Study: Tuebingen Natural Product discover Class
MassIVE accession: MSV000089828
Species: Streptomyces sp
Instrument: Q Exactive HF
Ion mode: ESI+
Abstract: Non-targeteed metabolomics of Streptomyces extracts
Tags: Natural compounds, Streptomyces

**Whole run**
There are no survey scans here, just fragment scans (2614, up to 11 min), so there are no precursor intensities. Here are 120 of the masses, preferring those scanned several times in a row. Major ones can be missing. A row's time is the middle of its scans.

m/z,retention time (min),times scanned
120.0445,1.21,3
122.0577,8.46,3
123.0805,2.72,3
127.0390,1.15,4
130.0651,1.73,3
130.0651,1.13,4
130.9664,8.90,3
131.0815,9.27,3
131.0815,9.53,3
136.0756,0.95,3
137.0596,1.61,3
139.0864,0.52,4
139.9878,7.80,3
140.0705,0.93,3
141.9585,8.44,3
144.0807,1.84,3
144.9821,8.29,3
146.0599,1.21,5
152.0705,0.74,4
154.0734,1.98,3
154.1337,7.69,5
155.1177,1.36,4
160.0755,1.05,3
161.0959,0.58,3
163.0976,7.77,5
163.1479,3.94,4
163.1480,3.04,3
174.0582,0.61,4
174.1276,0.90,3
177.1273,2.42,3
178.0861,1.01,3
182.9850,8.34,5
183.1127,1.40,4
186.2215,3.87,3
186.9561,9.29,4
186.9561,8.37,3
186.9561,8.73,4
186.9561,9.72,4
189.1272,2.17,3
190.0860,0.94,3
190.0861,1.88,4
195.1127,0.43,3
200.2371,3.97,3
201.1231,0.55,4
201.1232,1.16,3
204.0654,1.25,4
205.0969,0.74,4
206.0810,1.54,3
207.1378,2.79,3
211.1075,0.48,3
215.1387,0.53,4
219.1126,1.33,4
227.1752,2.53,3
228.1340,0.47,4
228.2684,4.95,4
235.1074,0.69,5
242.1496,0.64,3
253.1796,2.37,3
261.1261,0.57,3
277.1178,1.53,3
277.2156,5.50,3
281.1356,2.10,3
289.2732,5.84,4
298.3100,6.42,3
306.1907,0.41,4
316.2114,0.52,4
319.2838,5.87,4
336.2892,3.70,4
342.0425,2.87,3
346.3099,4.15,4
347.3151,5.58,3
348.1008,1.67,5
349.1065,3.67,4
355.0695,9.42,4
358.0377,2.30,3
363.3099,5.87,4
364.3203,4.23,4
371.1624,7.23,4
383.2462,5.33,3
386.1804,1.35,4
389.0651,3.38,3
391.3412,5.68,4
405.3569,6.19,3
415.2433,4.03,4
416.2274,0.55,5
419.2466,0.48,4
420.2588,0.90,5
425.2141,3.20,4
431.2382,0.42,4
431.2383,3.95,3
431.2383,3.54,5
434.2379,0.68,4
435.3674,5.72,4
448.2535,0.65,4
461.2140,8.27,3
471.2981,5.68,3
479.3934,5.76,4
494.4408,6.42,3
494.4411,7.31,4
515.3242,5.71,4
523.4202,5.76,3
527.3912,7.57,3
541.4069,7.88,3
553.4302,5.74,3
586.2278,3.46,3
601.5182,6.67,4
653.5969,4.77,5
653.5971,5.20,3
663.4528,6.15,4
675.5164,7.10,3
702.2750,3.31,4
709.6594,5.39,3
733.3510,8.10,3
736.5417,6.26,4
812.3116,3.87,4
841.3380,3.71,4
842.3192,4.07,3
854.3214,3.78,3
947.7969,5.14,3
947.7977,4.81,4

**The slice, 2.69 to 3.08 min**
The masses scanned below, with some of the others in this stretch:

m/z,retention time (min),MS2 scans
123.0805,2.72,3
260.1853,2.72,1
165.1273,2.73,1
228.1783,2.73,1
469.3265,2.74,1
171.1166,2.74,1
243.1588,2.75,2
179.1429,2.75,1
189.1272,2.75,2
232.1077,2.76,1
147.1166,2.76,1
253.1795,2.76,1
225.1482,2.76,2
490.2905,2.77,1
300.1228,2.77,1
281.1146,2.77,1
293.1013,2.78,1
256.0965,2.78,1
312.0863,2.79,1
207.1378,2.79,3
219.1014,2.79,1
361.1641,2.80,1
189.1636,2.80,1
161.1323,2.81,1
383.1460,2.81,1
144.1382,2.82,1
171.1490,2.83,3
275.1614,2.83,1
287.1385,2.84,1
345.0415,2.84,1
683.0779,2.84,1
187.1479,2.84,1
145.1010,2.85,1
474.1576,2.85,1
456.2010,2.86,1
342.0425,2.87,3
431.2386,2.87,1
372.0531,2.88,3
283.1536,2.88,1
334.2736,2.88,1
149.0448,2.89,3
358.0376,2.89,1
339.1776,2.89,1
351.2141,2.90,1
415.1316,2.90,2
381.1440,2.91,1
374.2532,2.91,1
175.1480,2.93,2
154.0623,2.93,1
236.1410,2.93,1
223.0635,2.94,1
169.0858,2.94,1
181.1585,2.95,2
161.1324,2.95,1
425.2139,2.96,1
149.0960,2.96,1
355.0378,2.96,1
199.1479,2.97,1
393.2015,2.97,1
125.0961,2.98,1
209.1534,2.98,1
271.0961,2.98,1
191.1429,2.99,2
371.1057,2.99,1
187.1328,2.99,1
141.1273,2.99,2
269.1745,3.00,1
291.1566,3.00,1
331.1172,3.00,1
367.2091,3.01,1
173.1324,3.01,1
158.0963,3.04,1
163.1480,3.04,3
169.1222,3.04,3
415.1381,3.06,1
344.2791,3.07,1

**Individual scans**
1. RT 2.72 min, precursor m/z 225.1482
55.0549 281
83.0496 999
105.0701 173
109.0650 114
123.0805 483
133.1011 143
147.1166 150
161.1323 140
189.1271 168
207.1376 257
The ion is C13H21O3+. (p = 1.00).
Assigned peaks:
55.0549 C4H7+
83.0496 C5H7O+
105.0701 C8H9+
109.0650 C7H9O+
123.0805 C8H11O+
133.1011 C10H13+
147.1166 C11H15+
161.1323 C12H17+
189.1271 C13H17O+
207.1376 C13H19O2+

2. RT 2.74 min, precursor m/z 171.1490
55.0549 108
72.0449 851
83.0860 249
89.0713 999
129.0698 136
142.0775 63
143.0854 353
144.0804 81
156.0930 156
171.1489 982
Likely formula C9H18N2O ([M+H]+, ion C9H19N2O+). (p = 0.89).
Structure candidates for C9H18N2O [M+H]+, most likely first:
3-Cyclohexyl-1,1-dimethylurea, CN(C)C(=O)NC1CCCCC1, p=0.24
not listed, p=0.76
Assigned peaks:
55.0549 C4H7+
72.0449 C3H6NO+
83.0860 C6H11+
89.0713 C3H9N2O+
171.1489 C9H19N2O+ precursor

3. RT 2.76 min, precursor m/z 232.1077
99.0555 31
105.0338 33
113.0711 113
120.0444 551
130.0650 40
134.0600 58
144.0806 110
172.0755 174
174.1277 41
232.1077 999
The ion is C12H14N3O2+. (p = 0.98).
Assigned peaks:
99.0555 C4H7N2O+
105.0338 C7H5O+
113.0711 C5H9N2O+
120.0444 C7H6NO+
130.0650 C9H8N+
134.0600 C8H8NO+
144.0806 C10H10N+
172.0755 C11H10NO+
232.1077 C12H14N3O2+ precursor

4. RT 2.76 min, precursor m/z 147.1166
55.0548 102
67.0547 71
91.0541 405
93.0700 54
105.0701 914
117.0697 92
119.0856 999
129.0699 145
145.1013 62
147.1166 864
The ion is C11H15+. (p = 1.00).
Assigned peaks:
55.0548 C4H7+
67.0547 C5H7+
91.0541 C7H7+
93.0700 C7H9+
105.0701 C8H9+
117.0697 C9H9+
119.0856 C9H11+
147.1166 C11H15+ precursor

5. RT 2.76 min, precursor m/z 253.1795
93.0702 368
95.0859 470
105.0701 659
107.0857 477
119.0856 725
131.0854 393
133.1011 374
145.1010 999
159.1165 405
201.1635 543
Likely formula C15H24O3 ([M+H]+, ion C15H25O3+). (p = 0.90).
Assigned peaks:
93.0702 C7H9+
95.0859 C7H11+
105.0701 C8H9+
107.0857 C8H11+
119.0856 C9H11+
131.0854 C10H11+
133.1011 C10H13+
159.1165 C12H15+

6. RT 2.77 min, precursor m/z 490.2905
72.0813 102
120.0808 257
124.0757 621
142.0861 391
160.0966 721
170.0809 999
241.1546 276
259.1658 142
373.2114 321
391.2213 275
Likely formula C26H39N3O6 ([M+H]+, ion C26H40N3O6+). (p = 0.99). Likely class: Peptidomimetics.
Structure candidates for C26H39N3O6 [M+H]+, most likely first:
CC(C)CC(=O)NC(Cc1ccccc1)C(=O)OC(CC(=O)O)C1CCCN1C(=O)C(N)C(C)C, p=0.31
CCC(C)C(=O)NC(Cc1ccccc1)C(=O)OC(CC(=O)O)C1CCCN1C(=O)C(N)C(C)C (in silico), p=0.09
not listed, p=0.60
Assigned peaks:
72.0813 C4H10N+
120.0808 C8H10N+
124.0757 C7H10NO+
142.0861 C7H12NO2+
160.0966 C7H14NO3+
170.0809 C8H12NO3+
241.1546 C12H21N2O3+
259.1658 C12H23N2O4+

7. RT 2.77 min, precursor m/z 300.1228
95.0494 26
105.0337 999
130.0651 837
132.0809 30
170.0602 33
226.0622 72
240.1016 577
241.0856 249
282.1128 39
Likely formula C17H17NO4 ([M+H]+, ion C17H18NO4+). (p = 0.85).
Assigned peaks:
105.0337 C7H5O+
130.0651 C9H8N+
240.1016 C15H14NO2+
241.0856 C15H13O3+

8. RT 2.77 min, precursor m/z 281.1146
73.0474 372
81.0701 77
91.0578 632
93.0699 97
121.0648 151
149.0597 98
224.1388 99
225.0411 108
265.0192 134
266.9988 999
The ion is C13H22KO4+. This ion alone may not settle the call. Some main peaks are unassigned, so the spectrum may be mixed.

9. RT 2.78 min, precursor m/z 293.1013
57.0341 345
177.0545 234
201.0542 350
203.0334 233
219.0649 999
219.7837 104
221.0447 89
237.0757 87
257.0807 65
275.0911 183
Likely formula C15H16O6 ([M+H]+, ion C15H17O6+). (p = 0.92).
Assigned peaks:
57.0341 C3H5O+
177.0545 C10H9O3+
201.0542 C12H9O3+
203.0334 C11H7O4+
219.0649 C12H11O4+
221.0447 C11H9O5+
237.0757 C12H13O5+
257.0807 C15H13O4+
275.0911 C15H15O5+

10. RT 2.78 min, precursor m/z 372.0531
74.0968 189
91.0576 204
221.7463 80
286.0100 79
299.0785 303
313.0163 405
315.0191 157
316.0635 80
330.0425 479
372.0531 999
Likely formula C18H13NO6S ([M+H]+, ion C18H14NO6S+). This scan alone may not settle the call. (p = 0.75).
Assigned peaks:
299.0785 C16H13NO5+•
313.0163 C16H9O5S+
315.0191 C15H9NO5S+•
316.0635 C16H14NO4S+
330.0425 C16H12NO5S+
372.0531 C18H14NO6S+ precursor

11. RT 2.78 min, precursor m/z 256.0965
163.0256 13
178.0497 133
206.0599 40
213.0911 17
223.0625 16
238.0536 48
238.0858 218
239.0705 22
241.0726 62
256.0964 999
Likely formula C15H13NO3 ([M+H]+, ion C15H14NO3+). (p = 0.88).
Assigned peaks:
178.0497 C9H8NO3+
206.0599 C14H8NO+
213.0911 C14H13O2+
238.0858 C15H12NO2+
239.0705 C15H11O3+
256.0964 C15H14NO3+ precursor

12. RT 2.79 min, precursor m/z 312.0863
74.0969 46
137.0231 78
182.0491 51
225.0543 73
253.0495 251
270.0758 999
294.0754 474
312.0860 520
Likely formula C17H13NO5 ([M+H]+, ion C17H14NO5+). (p = 0.75).
Assigned peaks:
137.0231 C7H5O3+
225.0543 C14H9O3+
253.0495 C15H9O4+
270.0758 C15H12NO4+
294.0754 C17H12NO4+
312.0860 C17H14NO5+ precursor

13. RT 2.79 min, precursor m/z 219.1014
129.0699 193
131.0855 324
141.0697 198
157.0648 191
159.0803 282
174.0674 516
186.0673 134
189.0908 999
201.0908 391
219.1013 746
The ion is C13H15O3+. (p = 1.00).
Assigned peaks:
129.0699 C10H9+
131.0855 C10H11+
141.0697 C11H9+
157.0648 C11H9O+
159.0803 C11H11O+
174.0674 C11H10O2+•
186.0673 C12H10O2+•
189.0908 C12H13O2+
201.0908 C13H13O2+
219.1013 C13H15O3+ precursor

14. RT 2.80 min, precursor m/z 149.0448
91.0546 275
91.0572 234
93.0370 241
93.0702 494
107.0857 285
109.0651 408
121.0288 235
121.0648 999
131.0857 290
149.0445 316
Not annotated.

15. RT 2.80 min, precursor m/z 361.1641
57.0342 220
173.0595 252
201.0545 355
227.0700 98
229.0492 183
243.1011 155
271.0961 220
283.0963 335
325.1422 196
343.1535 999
Likely formula C20H24O6 ([M+H]+, ion C20H25O6+). (p = 0.93).
Assigned peaks:
57.0342 C3H5O+
173.0595 C11H9O2+
201.0545 C12H9O3+
227.0700 C14H11O3+
229.0492 C13H9O4+
243.1011 C15H15O3+
271.0961 C16H15O4+
283.0963 C17H15O4+
343.1535 C20H23O5+

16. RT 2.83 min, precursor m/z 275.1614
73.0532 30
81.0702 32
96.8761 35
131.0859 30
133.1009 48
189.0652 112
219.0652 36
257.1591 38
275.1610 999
Appears at about the same time as scan 5, and the two masses fit one molecule, C15H24O3, as [M+H]+ there and [M+Na]+ here. That would make the ion C15H24NaO3+.

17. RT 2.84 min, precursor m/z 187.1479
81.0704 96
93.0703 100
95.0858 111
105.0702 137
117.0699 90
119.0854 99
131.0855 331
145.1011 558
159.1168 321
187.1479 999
The ion is C14H19+. (p = 1.00).
Assigned peaks:
81.0704 C6H9+
93.0703 C7H9+
95.0858 C7H11+
105.0702 C8H9+
117.0699 C9H9+
119.0854 C9H11+
131.0855 C10H11+
145.1011 C11H13+
159.1168 C12H15+
187.1479 C14H19+ precursor

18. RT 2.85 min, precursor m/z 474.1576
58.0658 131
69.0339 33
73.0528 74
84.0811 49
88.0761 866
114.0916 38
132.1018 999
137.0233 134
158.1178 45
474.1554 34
Candidate ion formulas, none certain: C24H28NO7S+, score 0.58; C18H29NNaO12+, score 0.40. Top candidate: [M+H]+ of C24H27NO7S. Under C24H28NO7S+: assigned product ions: 158.1178 C8H16NO2+, 137.0233 C7H5O3+, 132.1018 C6H14NO2+, 88.0761 C4H10NO+, 84.0811 C5H10N+, 58.0658 C3H8N+.

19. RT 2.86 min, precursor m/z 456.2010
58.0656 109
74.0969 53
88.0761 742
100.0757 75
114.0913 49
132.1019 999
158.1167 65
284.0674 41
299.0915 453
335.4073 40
Likely formula C25H29NO7 ([M+H]+, ion C25H30NO7+). (p = 0.73).
Assigned peaks:
58.0656 C3H8N+
74.0969 C4H12N+
88.0761 C4H10NO+
100.0757 C5H10NO+
114.0913 C6H12NO+
132.1019 C6H14NO2+
158.1167 C8H16NO2+
299.0915 C17H15O5+

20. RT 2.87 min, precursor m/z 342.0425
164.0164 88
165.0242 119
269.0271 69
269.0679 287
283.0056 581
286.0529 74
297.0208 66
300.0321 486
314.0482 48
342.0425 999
Tentative composition C17H12NO5S+. (p = 0.66).
Assigned peaks:
164.0164 C8H6NOS+
165.0242 C8H7NOS+•
269.0271 C15H9O3S+
269.0679 C15H11NO4+•
286.0529 C15H12NO3S+
300.0321 C15H10NO4S+
314.0482 C16H12NO4S+
342.0425 C17H12NO5S+ precursor

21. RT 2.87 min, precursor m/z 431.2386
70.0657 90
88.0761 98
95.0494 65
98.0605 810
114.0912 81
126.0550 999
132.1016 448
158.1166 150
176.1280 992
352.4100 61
Candidate ion formulas, none certain: C20H35N2O8+, score 0.75. Under C20H35N2O8+: fragments: 176.1280 C8H18NO3+, 132.1016 C6H14NO2+, 126.0550 C6H8NO2+, 114.0912 C6H12NO+, 98.0605 C5H8NO+, 95.0494 C6H7O+, 88.0761 C4H10NO+, 70.0657 C4H8N+.

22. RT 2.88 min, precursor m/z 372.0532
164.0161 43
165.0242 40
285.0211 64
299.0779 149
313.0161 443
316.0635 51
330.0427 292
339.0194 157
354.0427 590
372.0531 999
Likely formula C18H13NO6S ([M+H]+, ion C18H14NO6S+). (p = 0.78).
Assigned peaks:
164.0161 C8H6NOS+
285.0211 C15H9O4S+
313.0161 C16H9O5S+
316.0635 C16H14NO4S+
330.0427 C16H12NO5S+
339.0194 C17H9NO5S+•
354.0427 C18H12NO5S+
372.0531 C18H14NO6S+ precursor

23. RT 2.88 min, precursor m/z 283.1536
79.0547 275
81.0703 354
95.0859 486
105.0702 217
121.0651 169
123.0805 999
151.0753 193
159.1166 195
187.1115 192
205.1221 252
Likely formula C15H22O5 ([M+H]+, ion C15H23O5+). (p = 0.84).
Assigned peaks:
79.0547 C6H7+
81.0703 C6H9+
95.0859 C7H11+
105.0702 C8H9+
121.0651 C8H9O+
123.0805 C8H11O+
151.0753 C9H11O2+
159.1166 C12H15+
187.1115 C13H15O+
205.1221 C13H17O2+

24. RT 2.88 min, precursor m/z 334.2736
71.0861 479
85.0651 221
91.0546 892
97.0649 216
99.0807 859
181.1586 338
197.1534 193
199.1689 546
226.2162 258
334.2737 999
The ion is C21H36NO2+. (p = 0.99).
Assigned peaks:
71.0861 C5H11+
85.0651 C5H9O+
91.0546 C7H7+
97.0649 C6H9O+
99.0807 C6H11O+
181.1586 C12H21O+
197.1534 C12H21O2+
199.1689 C12H23O2+
226.2162 C14H28NO+
334.2737 C21H36NO2+ precursor

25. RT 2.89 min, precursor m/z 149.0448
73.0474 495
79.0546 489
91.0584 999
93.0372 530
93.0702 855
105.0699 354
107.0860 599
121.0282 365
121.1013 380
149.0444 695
Fragments with one fitting formula: 79.0546 C6H7+.

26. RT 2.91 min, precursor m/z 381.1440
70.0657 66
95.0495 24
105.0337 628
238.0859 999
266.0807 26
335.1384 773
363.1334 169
Likely formula C21H20N2O5 ([M+H]+, ion C21H21N2O5+). (p = 0.94).
Assigned peaks:
70.0657 C4H8N+
105.0337 C7H5O+
238.0859 C15H12NO2+
335.1384 C20H19N2O3+
363.1334 C21H19N2O4+

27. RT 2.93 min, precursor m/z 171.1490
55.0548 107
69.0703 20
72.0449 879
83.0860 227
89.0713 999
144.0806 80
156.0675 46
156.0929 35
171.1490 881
Likely formula C9H18N2O ([M+H]+, ion C9H19N2O+). (p = 0.89).
Structure candidates for C9H18N2O [M+H]+, most likely first:
3-Cyclohexyl-1,1-dimethylurea, CN(C)C(=O)NC1CCCCC1, p=0.28
not listed, p=0.72
Assigned peaks:
55.0548 C4H7+
72.0449 C3H6NO+
83.0860 C6H11+
89.0713 C3H9N2O+
171.1490 C9H19N2O+ precursor

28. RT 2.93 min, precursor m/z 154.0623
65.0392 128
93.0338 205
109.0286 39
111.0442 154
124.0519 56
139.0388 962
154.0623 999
Fragments with one fitting formula: 139.0388 C7H7O3+, 111.0442 C6H7O2+, 93.0338 C6H5O+.

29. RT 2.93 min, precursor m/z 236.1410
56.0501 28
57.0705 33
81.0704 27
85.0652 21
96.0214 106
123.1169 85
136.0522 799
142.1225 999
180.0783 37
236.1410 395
Fragments with one fitting formula: 142.1225 C8H16NO+, 123.1169 C9H15+.

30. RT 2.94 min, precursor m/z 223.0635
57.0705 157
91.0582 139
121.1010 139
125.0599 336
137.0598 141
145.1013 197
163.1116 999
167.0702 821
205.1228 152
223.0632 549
Unassigned.

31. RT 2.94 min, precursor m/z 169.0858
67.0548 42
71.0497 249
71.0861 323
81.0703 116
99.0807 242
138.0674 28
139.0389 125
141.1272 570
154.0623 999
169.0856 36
Likely formula C9H12O3 ([M+H]+, ion C9H13O3+). (p = 0.99).
Structure candidates for C9H12O3 [M+H]+, most likely first:
1,2,4-Trimethoxybenzene, COc1ccc(OC)c(OC)c1, p=0.09
1,2,3-trimethoxybenzene, COc1cccc(OC)c1OC, p=0.04
not listed, p=0.87
Assigned peaks:
67.0548 C5H7+
71.0497 C4H7O+
71.0861 C5H11+
81.0703 C6H9+
99.0807 C6H11O+
139.0389 C7H7O3+
154.0623 C8H10O3+•
169.0856 C9H13O3+ precursor

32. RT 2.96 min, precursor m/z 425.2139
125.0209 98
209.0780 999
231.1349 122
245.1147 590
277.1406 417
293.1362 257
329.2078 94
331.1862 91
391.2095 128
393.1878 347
Tentative composition C20H34NaO8+. This spectrum alone may not be enough to confirm it. (p = 0.58).
Assigned peaks:
125.0209 C4H6NaO3+
209.0780 C9H14NaO4+
231.1349 C13H20NaO2+
245.1147 C13H18NaO3+
277.1406 C14H22NaO4+
293.1362 C14H22NaO5+
393.1878 C19H30NaO7+

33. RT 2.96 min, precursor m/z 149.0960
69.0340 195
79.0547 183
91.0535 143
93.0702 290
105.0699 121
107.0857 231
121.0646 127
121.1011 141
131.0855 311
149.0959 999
The ion is C10H13O+. (p = 1.00).
Assigned peaks:
69.0340 C4H5O+
79.0547 C6H7+
91.0535 C7H7+
93.0702 C7H9+
105.0699 C8H9+
107.0857 C8H11+
121.0646 C8H9O+
121.1011 C9H13+
131.0855 C10H11+
149.0959 C10H13O+ precursor

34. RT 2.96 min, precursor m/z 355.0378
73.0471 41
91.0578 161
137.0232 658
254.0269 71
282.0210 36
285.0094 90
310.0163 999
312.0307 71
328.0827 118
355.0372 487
Losses from the precursor: CH3NO to 310.0163. Candidate ion formulas, none certain: C17H11N2O5S+, score 0.83. Top candidate: [M+H]+ of C17H10N2O5S. Under C17H11N2O5S+: fragments: 254.0269 C14H8NO2S+, 137.0232 C7H5O3+.

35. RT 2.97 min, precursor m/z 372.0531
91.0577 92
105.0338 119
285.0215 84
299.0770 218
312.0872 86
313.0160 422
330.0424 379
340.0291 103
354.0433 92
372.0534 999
Likely formula C18H13NO6S ([M+H]+, ion C18H14NO6S+). (p = 0.77).
Assigned peaks:
105.0338 C7H5O+
285.0215 C15H9O4S+
312.0872 C17H14NO5+
313.0160 C16H9O5S+
330.0424 C16H12NO5S+
354.0433 C18H12NO5S+
372.0534 C18H14NO6S+ precursor

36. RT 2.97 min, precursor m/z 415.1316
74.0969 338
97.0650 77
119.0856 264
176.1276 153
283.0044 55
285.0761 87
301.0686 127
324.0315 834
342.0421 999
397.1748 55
Fragments with one fitting formula: 119.0856 C9H11+, 97.0650 C6H9O+, 74.0969 C4H12N+.

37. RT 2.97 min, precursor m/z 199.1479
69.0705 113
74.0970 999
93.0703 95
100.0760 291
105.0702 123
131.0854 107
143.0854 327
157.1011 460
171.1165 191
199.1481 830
Tentative composition C15H19+. (p = 0.70).
Assigned peaks:
69.0705 C5H9+
93.0703 C7H9+
105.0702 C8H9+
131.0854 C10H11+
143.0854 C11H11+
157.1011 C12H13+
171.1165 C13H15+
199.1481 C15H19+ precursor

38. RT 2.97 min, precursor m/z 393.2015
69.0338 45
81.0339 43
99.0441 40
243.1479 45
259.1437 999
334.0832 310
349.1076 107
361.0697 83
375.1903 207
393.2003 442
Likely formula C20H28N2O6 ([M+H]+, ion C20H29N2O6+). (p = 0.94). Likely class: Diazanaphthalenes.
Structure candidates for C20H28N2O6 [M+H]+, most likely first:
Hunanamycin A, Cc1cc2c3c(c1C)C(C)(C)CCn3c(=O)c(=O)n2CC(O)C(O)C(O)CO, p=0.49
Cc1cc2nc(OCC(O)C(O)C(O)CO)c(=O)n3c2c(c1C)C(C)(C)CC3, p=0.17
not listed, p=0.34
Assigned peaks:
69.0338 C4H5O+
81.0339 C5H5O+
99.0441 C5H7O2+
259.1437 C15H19N2O2+
393.2003 C20H29N2O6+ precursor

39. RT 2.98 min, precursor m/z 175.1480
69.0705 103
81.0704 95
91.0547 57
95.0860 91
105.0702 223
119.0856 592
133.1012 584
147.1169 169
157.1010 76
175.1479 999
The ion is C13H19+. (p = 1.00).
Structure candidates for C13H20O [M+H-H2O]+, most likely first:
2,5,5-trimethyl-1,3,6,7-tetrahydronaphthalen-2-ol, CC1(O)CC=C2C(=CCCC2(C)C)C1, p=0.12
CC1=CC2=CC(O)CC(C)(C)C2CC1 (in silico), p=0.03
not listed, p=0.85
Assigned peaks:
69.0705 C5H9+
81.0704 C6H9+
91.0547 C7H7+
95.0860 C7H11+
105.0702 C8H9+
119.0856 C9H11+
133.1012 C10H13+
147.1169 C11H15+
175.1479 C13H19+ precursor

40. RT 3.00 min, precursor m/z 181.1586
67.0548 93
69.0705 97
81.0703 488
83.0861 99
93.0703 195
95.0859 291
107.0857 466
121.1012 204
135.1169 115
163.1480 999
The ion is C12H21O+. (p = 1.00).
Assigned peaks:
67.0548 C5H7+
69.0705 C5H9+
81.0703 C6H9+
83.0861 C6H11+
93.0703 C7H9+
95.0859 C7H11+
107.0857 C8H11+
121.1012 C9H13+
135.1169 C10H15+
163.1480 C12H19+

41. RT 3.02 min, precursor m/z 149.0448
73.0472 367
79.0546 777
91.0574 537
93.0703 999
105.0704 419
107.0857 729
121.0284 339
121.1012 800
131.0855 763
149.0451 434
Fragments with one fitting formula: 79.0546 C6H7+.

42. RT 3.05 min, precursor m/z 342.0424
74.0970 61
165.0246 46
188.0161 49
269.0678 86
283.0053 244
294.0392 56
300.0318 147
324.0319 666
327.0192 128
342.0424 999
Losses from the precursor: H2O to 324.0319, C2H2O to 300.0318. Candidate ion formulas, none certain: C9H16N3O7S2+, score 0.19.

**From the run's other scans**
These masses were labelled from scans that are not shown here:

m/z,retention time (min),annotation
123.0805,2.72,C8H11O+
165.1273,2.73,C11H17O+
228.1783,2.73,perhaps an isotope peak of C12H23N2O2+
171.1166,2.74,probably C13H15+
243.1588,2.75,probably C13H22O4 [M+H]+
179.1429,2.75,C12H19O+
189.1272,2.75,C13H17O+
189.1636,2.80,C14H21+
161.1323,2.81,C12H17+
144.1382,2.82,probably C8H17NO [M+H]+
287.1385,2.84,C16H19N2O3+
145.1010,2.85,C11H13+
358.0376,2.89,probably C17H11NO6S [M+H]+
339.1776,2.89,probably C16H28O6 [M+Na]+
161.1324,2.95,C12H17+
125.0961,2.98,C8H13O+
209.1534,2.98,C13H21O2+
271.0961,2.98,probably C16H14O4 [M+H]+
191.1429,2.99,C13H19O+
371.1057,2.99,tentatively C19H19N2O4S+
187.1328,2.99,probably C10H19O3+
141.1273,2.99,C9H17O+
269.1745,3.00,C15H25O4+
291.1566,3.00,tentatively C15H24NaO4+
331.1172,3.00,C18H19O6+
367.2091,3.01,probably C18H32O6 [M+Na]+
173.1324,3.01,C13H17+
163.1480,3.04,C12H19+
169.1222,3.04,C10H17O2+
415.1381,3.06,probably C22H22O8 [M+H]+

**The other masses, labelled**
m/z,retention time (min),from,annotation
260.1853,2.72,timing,probably [M+NH4]+ of the molecule that gives 243.1588 (C13H22O4)
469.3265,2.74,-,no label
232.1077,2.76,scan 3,C12H14N3O2+
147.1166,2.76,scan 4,C11H15+
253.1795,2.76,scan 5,probably C15H24O3 [M+H]+
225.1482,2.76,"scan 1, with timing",probably [M+H-H2O]+ of the molecule that gives 243.1588 (C13H22O4)
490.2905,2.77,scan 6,probably C26H39N3O6 [M+H]+
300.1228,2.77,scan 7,probably C17H17NO4 [M+H]+
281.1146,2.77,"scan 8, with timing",probably [M+K]+ of the molecule that gives 243.1588 (C13H22O4)
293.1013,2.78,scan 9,probably C15H16O6 [M+H]+
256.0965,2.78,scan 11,probably C15H13NO3 [M+H]+
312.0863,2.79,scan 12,probably C17H13NO5 [M+H]+
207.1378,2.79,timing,probably [M+H-2H2O]+ of the molecule that gives 243.1588 (C13H22O4)
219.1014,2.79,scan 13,C13H15O3+
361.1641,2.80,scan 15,probably C20H24O6 [M+H]+
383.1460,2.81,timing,probably [M+Na]+ of the molecule that gives 361.1641 (C20H24O6)
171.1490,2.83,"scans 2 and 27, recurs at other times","probably C9H18N2O [M+H]+ (perhaps background, or a peak's tail)"
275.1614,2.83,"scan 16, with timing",probably [M+Na]+ of the molecule that gives 253.1795 (C15H24O3)
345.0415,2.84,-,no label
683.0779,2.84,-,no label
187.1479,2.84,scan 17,C14H19+
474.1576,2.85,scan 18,no label
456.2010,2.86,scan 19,probably C25H29NO7 [M+H]+
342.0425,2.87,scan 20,tentatively C17H12NO5S+
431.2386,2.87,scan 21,no label
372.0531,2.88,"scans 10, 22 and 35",probably C18H13NO6S [M+H]+
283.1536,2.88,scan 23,probably C15H22O5 [M+H]+
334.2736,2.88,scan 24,C21H36NO2+
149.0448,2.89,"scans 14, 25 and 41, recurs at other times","no label (perhaps background, or a peak's tail)"
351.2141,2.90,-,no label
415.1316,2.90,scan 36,no label
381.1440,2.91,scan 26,probably C21H20N2O5 [M+H]+
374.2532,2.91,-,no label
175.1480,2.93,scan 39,C13H19+
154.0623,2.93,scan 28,no label
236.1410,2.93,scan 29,no label
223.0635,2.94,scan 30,no label
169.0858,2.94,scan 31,probably C9H12O3 [M+H]+
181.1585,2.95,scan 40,C12H21O+
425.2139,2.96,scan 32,tentatively C20H34NaO8+
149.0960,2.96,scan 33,C10H13O+
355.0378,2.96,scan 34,no label
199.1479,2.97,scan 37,tentatively C15H19+
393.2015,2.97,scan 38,probably C20H28N2O6 [M+H]+
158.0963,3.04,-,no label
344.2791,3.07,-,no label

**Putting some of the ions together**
- At 2.75 min, 5 masses probably come from one molecule, C13H22O4: 243.1588 [M+H]+, 260.1853 [M+NH4]+, 281.1146 [M+K]+, 225.1482 [M+H-H2O]+ and 207.1378 [M+H-2H2O]+.
- At 2.76 min, 2 masses probably come from one molecule, C15H24O3: 253.1795 [M+H]+ and 275.1614 [M+Na]+.
- At 2.80 min, 2 masses probably come from one molecule, C20H24O6: 361.1641 [M+H]+ and 383.1460 [M+Na]+.